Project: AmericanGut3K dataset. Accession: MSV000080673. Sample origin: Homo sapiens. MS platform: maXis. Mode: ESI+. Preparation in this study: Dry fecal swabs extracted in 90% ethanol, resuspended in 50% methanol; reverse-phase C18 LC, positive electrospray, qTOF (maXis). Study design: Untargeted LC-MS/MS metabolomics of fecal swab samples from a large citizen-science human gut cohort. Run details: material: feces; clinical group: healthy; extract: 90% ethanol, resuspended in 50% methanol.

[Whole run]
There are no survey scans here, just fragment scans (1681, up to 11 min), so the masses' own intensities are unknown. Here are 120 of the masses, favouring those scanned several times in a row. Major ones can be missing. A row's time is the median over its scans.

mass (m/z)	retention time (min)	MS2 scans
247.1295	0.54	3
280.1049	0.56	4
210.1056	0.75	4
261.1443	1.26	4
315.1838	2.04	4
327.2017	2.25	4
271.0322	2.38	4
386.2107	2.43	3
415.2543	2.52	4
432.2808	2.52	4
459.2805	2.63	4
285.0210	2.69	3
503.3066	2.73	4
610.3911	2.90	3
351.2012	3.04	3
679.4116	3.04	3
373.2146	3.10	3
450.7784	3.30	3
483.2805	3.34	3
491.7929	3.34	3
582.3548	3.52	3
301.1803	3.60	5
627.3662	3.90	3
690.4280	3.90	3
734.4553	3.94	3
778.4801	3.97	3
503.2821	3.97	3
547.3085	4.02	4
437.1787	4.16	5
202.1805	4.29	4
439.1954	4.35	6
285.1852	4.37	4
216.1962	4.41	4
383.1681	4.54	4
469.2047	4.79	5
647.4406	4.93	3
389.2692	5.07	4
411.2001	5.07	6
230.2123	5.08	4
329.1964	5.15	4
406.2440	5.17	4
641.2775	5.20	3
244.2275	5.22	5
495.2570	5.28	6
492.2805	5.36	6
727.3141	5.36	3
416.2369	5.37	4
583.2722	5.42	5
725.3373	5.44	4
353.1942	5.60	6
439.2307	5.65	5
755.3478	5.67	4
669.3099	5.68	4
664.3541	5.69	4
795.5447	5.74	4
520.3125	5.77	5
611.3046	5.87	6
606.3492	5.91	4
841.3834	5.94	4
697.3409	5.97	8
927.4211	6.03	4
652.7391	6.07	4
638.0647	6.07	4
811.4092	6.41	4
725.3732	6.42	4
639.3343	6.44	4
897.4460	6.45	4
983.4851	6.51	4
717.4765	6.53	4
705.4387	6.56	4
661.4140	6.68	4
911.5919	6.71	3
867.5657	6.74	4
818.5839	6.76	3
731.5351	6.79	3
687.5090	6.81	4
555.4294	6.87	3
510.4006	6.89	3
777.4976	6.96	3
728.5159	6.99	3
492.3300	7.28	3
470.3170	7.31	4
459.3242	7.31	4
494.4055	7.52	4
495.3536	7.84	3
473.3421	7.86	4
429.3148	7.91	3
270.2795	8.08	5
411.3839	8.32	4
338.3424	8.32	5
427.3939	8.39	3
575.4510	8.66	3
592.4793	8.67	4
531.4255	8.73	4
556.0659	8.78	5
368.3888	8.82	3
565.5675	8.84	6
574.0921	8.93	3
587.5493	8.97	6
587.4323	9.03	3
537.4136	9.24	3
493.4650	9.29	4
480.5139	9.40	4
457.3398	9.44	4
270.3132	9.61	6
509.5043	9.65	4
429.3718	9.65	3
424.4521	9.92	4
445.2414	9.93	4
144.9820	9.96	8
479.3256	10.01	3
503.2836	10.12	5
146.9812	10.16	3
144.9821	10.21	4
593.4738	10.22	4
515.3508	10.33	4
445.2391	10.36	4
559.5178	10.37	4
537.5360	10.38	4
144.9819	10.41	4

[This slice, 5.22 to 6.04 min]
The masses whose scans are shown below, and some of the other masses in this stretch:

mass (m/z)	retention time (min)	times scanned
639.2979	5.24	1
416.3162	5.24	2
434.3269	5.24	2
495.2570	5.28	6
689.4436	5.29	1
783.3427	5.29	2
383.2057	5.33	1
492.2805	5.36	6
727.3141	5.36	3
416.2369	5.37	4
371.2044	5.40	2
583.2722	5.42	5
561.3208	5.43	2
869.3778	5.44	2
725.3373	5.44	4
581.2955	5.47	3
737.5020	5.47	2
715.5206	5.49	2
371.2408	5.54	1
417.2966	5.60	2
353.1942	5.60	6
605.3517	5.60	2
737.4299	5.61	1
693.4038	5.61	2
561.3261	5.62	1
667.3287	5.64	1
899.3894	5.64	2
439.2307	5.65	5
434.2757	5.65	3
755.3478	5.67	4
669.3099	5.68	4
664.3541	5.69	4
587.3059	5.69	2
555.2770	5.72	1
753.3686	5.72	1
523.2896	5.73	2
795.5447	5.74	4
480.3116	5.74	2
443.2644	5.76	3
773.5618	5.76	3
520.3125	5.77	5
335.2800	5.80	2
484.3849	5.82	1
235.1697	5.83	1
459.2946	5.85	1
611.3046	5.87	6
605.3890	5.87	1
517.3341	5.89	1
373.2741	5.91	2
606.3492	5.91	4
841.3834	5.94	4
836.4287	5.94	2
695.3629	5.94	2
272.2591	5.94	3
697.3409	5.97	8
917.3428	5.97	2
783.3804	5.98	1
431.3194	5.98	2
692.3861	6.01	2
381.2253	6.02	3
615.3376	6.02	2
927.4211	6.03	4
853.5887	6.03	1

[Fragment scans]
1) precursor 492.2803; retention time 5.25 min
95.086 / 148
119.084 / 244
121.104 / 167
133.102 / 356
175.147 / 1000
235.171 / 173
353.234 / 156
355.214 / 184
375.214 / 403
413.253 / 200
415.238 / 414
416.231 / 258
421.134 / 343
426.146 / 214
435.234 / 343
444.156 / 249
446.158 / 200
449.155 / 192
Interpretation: Ion formula C23H42NO10+; adduct and structure open. A better scan would help confirm this.

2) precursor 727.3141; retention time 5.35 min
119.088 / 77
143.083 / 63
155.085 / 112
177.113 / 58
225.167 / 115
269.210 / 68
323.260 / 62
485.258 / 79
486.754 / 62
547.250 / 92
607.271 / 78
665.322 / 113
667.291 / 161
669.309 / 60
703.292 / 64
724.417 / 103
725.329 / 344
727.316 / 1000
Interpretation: Ion formula probably C33H52NaO16+. Another ion of the same compound would help confirm this.

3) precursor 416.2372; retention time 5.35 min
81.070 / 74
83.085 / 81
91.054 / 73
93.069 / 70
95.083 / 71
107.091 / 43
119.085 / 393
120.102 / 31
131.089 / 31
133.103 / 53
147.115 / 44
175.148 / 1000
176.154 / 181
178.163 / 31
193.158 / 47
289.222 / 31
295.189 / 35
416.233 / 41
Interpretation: [M+H]+ of C23H33N3O2S; best candidate, uncertain: Cc1cc(C(C)(C)C)cc(C)c1CN1CCN(c2ccc(S(N)(=O)=O)cc2)CC1. (p = 0.50).
Structure candidates for C23H33N3O2S [M+H]+, most likely first: Cc1cc(C(C)(C)C)cc(C)c1CN1CCN(c2ccc(S(N)(=O)=O)cc2)CC1: 0.50; none of these: 0.50
Peak formulas, by exact mass: 416.233 precursor; 193.158 C13H21O+; 175.148 C13H19+; 119.085 C9H11+; 93.069 C7H9+; 91.054 C7H7+; 83.085 C6H11+; 81.070 C6H9+

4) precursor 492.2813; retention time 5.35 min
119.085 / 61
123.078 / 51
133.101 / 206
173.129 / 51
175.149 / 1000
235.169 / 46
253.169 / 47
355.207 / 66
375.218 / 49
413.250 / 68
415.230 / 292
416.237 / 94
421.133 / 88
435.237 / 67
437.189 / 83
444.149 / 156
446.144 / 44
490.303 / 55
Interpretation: Likely formula C23H38O10 ([M+NH4]+, ion C23H42NO10+). A better scan would help confirm this. (p = 0.87).
Peak formulas, by exact mass: 415.230 C21H35O8+; 413.250 C22H37O7+; 375.218 C22H31O5+; 235.169 C15H23O2+; 175.149 C13H19+; 119.085 C9H11+

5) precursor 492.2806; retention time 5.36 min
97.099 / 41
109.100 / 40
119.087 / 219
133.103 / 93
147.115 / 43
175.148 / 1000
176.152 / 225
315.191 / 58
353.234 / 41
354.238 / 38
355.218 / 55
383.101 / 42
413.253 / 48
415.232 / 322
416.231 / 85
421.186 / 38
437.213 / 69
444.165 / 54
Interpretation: Likely formula C23H38O10 ([M+NH4]+, ion C23H42NO10+). A better scan would help confirm this. (p = 0.87).
Peak formulas, by exact mass: 415.232 C21H35O8+; 413.253 C22H37O7+; 353.234 C20H33O5+; 175.148 C13H19+

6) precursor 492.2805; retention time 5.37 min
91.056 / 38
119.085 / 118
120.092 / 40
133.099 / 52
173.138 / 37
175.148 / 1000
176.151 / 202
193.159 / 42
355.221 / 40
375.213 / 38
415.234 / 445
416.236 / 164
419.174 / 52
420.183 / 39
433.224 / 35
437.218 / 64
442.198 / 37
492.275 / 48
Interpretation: Likely formula C23H38O10 ([M+NH4]+, ion C23H42NO10+). A better scan would help confirm this. (p = 0.87).
Peak formulas, by exact mass: 492.275 precursor; 415.234 C21H35O8+; 193.159 C13H21O+; 175.148 C13H19+; 119.085 C9H11+

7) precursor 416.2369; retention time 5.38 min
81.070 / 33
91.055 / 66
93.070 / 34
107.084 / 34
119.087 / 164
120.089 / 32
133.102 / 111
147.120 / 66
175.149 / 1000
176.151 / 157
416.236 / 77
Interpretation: [M+H]+ of C23H33N3O2S; best candidate, uncertain: Cc1cc(C(C)(C)C)cc(C)c1CN1CCN(c2ccc(S(N)(=O)=O)cc2)CC1. (p = 0.52).
Structure candidates for C23H33N3O2S [M+H]+, most likely first: Cc1cc(C(C)(C)C)cc(C)c1CN1CCN(c2ccc(S(N)(=O)=O)cc2)CC1: 0.52; none of these: 0.48
Peak formulas, by exact mass: 416.236 precursor; 175.149 C13H19+; 147.120 C8H19S+; 91.055 C7H7+

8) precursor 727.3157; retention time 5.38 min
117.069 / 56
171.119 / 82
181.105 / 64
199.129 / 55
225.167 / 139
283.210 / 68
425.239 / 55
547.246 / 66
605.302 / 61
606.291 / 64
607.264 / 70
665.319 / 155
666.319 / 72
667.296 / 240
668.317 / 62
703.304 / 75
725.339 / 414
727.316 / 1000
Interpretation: Ion formula probably C33H52NaO16+. Another ion of the same compound would help confirm this.

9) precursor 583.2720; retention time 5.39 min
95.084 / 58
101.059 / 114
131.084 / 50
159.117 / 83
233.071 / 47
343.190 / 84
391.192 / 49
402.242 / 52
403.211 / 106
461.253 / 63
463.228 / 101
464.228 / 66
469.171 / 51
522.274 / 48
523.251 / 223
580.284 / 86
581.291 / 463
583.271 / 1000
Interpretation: Ion formula probably C27H44NaO12+. A better scan would help confirm this.

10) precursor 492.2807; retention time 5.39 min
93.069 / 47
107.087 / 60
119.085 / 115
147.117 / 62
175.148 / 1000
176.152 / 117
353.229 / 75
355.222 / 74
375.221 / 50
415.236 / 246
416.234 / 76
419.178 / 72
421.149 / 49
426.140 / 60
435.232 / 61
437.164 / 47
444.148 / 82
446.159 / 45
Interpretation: Ion formula probably C23H42NO10+. (p = 0.75).
Peak formulas, by exact mass: 353.229 C20H33O5+; 175.148 C13H19+; 147.117 C11H15+; 119.085 C9H11+; 93.069 C7H9+

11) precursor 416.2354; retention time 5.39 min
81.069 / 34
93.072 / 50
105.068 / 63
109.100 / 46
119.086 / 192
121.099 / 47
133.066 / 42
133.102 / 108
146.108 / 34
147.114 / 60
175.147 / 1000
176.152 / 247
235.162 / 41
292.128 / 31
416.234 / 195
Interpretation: Likely formula C23H33N3O2S ([M+H]+, ion C23H34N3O2S+). (p = 0.74).
Structure candidates for C23H33N3O2S [M+H]+, most likely first: Cc1cc(C(C)(C)C)cc(C)c1CN1CCN(c2ccc(S(N)(=O)=O)cc2)CC1: 0.53; none of these: 0.47
Peak formulas, by exact mass: 416.234 precursor; 175.147 C13H19+; 119.086 C9H11+

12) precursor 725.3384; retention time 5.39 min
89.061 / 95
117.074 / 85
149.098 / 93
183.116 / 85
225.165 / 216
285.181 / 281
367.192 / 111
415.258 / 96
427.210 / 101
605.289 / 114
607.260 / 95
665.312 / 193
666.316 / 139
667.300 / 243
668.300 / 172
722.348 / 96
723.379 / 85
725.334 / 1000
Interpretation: Ion formula probably C34H54NaO15+. A better scan would help confirm this.

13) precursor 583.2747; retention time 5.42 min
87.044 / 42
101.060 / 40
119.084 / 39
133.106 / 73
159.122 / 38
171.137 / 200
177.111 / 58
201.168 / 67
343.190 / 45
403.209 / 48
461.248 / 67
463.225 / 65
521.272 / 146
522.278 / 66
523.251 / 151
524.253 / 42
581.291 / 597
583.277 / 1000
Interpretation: Precursor loses C2H4O2 to 523.251. Fragments with one fitting formula: 101.060 C5H9O2+, 87.044 C4H7O2+.

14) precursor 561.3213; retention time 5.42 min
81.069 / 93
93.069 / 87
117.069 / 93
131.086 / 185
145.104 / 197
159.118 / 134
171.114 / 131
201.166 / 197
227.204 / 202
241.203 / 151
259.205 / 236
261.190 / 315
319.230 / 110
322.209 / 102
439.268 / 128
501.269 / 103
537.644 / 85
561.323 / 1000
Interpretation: Fragments with one fitting formula: 131.086 C10H11+, 117.069 C9H9+, 93.069 C7H9+.

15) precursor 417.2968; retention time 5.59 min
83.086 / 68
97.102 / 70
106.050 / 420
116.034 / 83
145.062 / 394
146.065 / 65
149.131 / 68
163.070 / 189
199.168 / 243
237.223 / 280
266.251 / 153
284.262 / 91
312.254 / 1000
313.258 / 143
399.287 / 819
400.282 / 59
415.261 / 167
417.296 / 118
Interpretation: Likely formula C21H40N2O6 ([M+H]+, ion C21H41N2O6+). (p = 0.95).
Structure candidates for C21H40N2O6 [M+H]+, most likely first: CCCCCCCCCCCCCC(O)CC(=O)NCC(=O)NC(CO)C(=O)O (in silico): 0.20; CC(C)CCCCCCCCCCC(O)CC(=O)NCC(=O)NC(CO)C(=O)O (in silico): 0.04; none of these: 0.76
Peak formulas, by exact mass: 417.296 precursor; 399.287 C21H39N2O5+; 312.254 C18H34NO3+; 199.168 C12H23O2+; 163.070 C5H11N2O4+; 149.131 C11H17+; 116.034 C4H6NO3+; 106.050 C3H8NO3+; 83.086 C6H11+

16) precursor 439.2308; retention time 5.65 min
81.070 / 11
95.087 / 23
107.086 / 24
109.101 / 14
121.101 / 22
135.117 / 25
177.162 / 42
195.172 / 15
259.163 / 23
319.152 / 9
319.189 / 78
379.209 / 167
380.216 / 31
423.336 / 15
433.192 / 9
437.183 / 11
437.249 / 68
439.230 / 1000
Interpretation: Likely formula C21H36O8 ([M+Na]+, ion C21H36NaO8+). (p = 0.96).
Peak formulas, by exact mass: 439.230 precursor; 379.209 C19H32NaO6+; 195.172 C11H24NaO+; 177.162 C13H21+; 135.117 C10H15+; 121.101 C9H13+; 109.101 C8H13+; 107.086 C8H11+; 81.070 C6H9+

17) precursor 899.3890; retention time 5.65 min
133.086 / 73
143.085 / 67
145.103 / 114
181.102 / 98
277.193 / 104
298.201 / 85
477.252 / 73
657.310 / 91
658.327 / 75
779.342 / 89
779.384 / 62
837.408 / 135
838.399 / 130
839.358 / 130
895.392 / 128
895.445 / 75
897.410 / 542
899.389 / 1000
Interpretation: Ion formula probably C41H64NaO20+. A better scan would help confirm this.

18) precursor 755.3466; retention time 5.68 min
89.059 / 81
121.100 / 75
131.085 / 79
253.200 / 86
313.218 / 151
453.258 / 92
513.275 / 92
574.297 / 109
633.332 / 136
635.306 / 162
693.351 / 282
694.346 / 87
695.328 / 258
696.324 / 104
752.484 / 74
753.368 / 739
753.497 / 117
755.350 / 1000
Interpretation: Ion formula probably C35H56NaO16+. Another ion of the same compound would help confirm this.

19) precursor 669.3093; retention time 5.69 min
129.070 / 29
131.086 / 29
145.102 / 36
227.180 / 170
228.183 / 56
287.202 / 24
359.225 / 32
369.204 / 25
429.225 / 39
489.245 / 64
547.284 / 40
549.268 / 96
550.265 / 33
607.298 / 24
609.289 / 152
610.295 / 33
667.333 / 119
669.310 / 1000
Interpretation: Ion formula probably C31H50NaO14+. (p = 0.71).
Peak formulas, by exact mass: 669.310 precursor; 607.298 C28H47O14+; 547.284 C28H44NaO9+; 489.245 C25H38NaO8+; 429.225 C23H34NaO6+; 369.204 C21H30NaO4+; 287.202 C19H27O2+; 227.180 C17H23+; 145.102 C11H13+; 131.086 C10H11+; 129.070 C10H9+

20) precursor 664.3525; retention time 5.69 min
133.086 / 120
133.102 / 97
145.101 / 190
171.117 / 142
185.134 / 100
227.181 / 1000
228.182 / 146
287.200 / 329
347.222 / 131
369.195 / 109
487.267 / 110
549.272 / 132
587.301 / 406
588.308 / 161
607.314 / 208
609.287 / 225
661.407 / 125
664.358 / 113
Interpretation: Ion formula probably C31H54NO14+. Another ion of the same compound would help confirm this.

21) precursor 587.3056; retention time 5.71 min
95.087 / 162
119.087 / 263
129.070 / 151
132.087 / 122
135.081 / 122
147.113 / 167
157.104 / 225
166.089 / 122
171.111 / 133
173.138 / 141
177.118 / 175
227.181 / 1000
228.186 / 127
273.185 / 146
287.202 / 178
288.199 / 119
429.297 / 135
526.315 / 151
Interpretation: Ion formula probably C29H47O12+. A better scan would help confirm this.

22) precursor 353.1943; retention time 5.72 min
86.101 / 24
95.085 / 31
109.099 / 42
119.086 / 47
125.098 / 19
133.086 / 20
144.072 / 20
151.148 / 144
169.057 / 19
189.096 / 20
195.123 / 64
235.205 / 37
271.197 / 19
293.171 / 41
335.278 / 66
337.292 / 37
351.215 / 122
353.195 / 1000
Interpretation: Ion formula C17H30NaO6+; adduct and structure open. A better scan would help confirm this. (p = 0.90).
Peak formulas, by exact mass: 353.195 precursor; 293.171 C15H26NaO4+; 235.205 C16H27O+; 195.123 C8H19O5+; 151.148 C11H19+; 119.086 C9H11+; 95.085 C7H11+

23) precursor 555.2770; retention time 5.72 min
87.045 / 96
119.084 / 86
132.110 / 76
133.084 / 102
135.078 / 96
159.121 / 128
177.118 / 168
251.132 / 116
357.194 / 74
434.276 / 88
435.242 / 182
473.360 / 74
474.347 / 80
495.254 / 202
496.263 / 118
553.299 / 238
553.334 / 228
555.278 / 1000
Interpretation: Ion formula probably C26H44NaO11+. A better scan would help confirm this.

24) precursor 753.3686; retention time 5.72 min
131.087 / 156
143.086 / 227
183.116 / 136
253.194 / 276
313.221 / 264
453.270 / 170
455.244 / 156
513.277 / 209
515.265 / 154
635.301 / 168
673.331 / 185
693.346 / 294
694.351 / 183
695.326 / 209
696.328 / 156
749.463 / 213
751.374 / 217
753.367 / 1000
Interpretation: Ion formula probably C36H58NaO15+. A better scan would help confirm this. (p = 0.78).
Peak formulas, by exact mass: 753.367 precursor; 696.328 C33H53NaO14+•; 515.265 C22H43O13+; 453.270 C21H41O10+; 253.194 C19H25+; 183.116 C14H15+; 143.086 C11H11+

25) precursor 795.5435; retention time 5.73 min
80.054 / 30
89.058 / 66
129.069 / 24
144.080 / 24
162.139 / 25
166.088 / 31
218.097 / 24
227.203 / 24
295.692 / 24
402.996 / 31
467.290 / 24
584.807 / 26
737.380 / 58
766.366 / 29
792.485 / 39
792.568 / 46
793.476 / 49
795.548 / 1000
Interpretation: Ion formula probably C39H80NaO14+. Another ion of the same compound would help confirm this.

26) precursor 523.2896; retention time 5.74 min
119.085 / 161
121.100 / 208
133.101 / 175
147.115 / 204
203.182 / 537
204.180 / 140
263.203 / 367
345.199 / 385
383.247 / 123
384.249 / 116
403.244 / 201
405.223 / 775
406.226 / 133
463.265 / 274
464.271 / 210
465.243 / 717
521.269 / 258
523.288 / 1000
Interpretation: Likely formula C26H44O9 ([M+Na]+, ion C26H44NaO9+). (p = 0.82).
Peak formulas, by exact mass: 523.288 precursor; 465.243 C23H38NaO8+; 464.271 C24H41NaO7+•; 463.265 C24H40NaO7+; 405.223 C21H34NaO6+; 403.244 C22H36NaO5+; 121.100 C9H13+; 119.085 C9H11+

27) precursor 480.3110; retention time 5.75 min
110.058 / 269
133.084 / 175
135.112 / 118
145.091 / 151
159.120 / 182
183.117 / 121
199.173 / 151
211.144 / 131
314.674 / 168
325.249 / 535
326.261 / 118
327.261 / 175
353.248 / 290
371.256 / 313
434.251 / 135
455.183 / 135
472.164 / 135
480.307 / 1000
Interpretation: Ion formula probably C23H47NO7P+. A better scan would help confirm this.

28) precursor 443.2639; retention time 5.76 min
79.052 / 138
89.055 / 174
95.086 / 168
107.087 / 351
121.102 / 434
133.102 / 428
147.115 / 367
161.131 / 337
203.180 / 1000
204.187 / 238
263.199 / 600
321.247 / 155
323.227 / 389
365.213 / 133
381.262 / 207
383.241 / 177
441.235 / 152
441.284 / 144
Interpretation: Ion formula C23H39O8+; adduct and structure open. A better scan would help confirm this.

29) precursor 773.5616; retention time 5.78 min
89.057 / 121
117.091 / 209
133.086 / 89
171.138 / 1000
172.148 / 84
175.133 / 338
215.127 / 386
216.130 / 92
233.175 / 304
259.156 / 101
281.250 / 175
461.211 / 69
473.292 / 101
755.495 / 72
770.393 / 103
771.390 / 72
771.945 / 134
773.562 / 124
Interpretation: [M+H]+ of C39H80O14; best candidate, uncertain: CC(O)COC(C)COC(C)COC(C)COC(C)COC(C)COC(C)COC(C)COC(C)COC(C)COC(C)COC(C)COC(C)CO. A better scan would help confirm this. (p = 0.65).
Structure candidates for C39H80O14 [M+H]+, most likely first: CC(O)COC(C)COC(C)COC(C)COC(C)COC(C)COC(C)COC(C)COC(C)COC(C)COC(C)COC(C)COC(C)CO: 0.65; none of these: 0.35
Peak formulas, by exact mass: 773.562 precursor; 473.292 C21H45O11+; 233.175 C12H25O4+; 215.127 C11H19O4+; 175.133 C9H19O3+; 171.138 C10H19O2+; 117.091 C6H13O2+

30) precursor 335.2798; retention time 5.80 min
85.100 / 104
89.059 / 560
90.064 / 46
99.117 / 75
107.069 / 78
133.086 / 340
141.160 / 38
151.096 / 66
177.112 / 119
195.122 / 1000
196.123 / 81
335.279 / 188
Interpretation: Tentatively 2-[2-[2-(2-decoxyethoxy)ethoxy]ethoxy]ethanol, CCCCCCCCCCOCCOCCOCCOCCO or a related isomer (C18H38O5, [M+H]+). (p = 0.55).
Peak formulas, by exact mass: 335.279 precursor; 195.122 C8H19O5+; 151.096 C6H15O4+; 99.117 C7H15+; 85.100 C6H13+

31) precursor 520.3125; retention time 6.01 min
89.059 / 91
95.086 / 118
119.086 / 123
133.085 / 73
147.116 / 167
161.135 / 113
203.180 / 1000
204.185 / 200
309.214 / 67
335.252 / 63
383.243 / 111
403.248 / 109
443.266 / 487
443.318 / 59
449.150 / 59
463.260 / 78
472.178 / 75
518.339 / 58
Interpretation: Ion formula C25H46NO10+; adduct and structure open. A better scan would help confirm this. (p = 0.93).
Peak formulas, by exact mass: 403.248 C24H35O5+; 383.243 C21H35O6+; 203.180 C15H23+; 147.116 C11H15+; 119.086 C9H11+; 95.086 C7H11+; 89.059 C4H9O2+

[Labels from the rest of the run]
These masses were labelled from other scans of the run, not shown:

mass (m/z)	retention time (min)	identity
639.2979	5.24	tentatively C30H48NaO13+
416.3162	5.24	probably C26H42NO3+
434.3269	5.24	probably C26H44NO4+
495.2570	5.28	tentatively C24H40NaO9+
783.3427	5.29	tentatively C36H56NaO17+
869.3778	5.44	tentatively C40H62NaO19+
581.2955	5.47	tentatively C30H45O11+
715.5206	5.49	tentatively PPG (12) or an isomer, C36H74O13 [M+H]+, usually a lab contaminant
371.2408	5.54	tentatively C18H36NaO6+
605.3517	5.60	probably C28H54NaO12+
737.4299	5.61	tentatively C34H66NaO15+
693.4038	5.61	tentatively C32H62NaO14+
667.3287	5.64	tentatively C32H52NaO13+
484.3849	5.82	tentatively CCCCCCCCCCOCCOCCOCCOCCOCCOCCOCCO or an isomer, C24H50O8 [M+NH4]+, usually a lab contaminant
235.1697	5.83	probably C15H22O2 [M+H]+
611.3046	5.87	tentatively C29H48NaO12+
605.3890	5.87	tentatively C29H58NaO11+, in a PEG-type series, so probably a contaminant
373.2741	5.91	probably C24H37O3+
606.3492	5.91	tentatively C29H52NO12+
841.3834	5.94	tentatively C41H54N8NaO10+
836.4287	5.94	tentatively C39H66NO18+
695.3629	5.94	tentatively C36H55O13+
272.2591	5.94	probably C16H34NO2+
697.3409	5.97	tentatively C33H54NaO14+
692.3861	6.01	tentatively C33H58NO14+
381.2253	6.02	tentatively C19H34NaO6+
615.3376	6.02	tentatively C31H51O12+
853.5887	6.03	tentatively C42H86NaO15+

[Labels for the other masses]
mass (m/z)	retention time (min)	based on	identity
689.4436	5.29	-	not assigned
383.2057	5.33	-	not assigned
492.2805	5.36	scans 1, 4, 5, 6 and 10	probably C23H38O10 [M+NH4]+
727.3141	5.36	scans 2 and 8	tentatively C33H52NaO16+
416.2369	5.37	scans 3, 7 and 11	tentatively Cc1cc(C(C)(C)C)cc(C)c1CN1CCN(c2ccc(S(N)(=O)=O)cc2)CC1, C23H33N3O2S [M+H]+
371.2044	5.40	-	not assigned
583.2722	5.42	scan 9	tentatively C27H44NaO12+
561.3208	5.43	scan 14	not assigned
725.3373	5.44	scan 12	tentatively C34H54NaO15+
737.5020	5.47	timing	probably [M+Na]+ of the molecule that gives 715.5206 (tentatively PPG (12) or an isomer), usually a lab contaminant
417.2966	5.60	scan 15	probably C21H40N2O6 [M+H]+
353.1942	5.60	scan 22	probably C17H30NaO6+
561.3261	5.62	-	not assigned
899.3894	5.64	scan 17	tentatively C41H64NaO20+
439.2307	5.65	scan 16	probably C21H36O8 [M+Na]+
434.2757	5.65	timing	probably [M+NH4]+ of the molecule that gives 439.2307 (C21H36O8)
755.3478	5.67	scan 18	tentatively C35H56NaO16+
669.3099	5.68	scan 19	tentatively C31H50NaO14+
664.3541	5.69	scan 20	tentatively C31H54NO14+
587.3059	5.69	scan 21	tentatively C29H47O12+
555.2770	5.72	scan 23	tentatively C26H44NaO11+
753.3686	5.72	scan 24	tentatively C36H58NaO15+
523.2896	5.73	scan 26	probably C26H44O9 [M+Na]+
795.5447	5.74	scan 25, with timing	probably [M+Na]+ of the molecule that gives 773.5618 (C39H80O14), usually a lab contaminant
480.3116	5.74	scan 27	tentatively C23H47NO7P+
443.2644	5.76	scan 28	probably C23H39O8+
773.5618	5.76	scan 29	tentatively CC(O)COC(C)COC(C)COC(C)COC(C)COC(C)COC(C)COC(C)COC(C)COC(C)COC(C)COC(C)COC(C)CO, C39H80O14 [M+H]+, usually a lab contaminant
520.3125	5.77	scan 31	probably C25H46NO10+
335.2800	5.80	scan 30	tentatively 2-[2-[2-(2-decoxyethoxy)ethoxy]ethoxy]ethanol or an isomer, C18H38O5 [M+H]+, usually a lab contaminant
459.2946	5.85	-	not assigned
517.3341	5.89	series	likely an ethoxylated polymer, one of a series 44.026 Da apart in neutral mass
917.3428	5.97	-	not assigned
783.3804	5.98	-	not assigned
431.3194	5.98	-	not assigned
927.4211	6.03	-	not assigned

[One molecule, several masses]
- At 5.49 min, 2 masses probably come from one molecule, tentatively PPG (12) or an isomer (C36H74O13), usually a lab contaminant: 715.5206 [M+H]+ and 737.5020 [M+Na]+.
- At 5.65 min, 2 masses probably come from one molecule, C21H36O8: 439.2307 [M+Na]+ and 434.2757 [M+NH4]+.
- At 5.76 min, 2 masses probably come from one molecule, tentatively CC(O)COC(C)COC(C)COC(C)COC(C)COC(C)COC(C)COC(C)COC(C)COC(C)COC(C)COC(C)COC(C)CO (C39H80O14), usually a lab contaminant: 773.5618 [M+H]+ and 795.5447 [M+Na]+.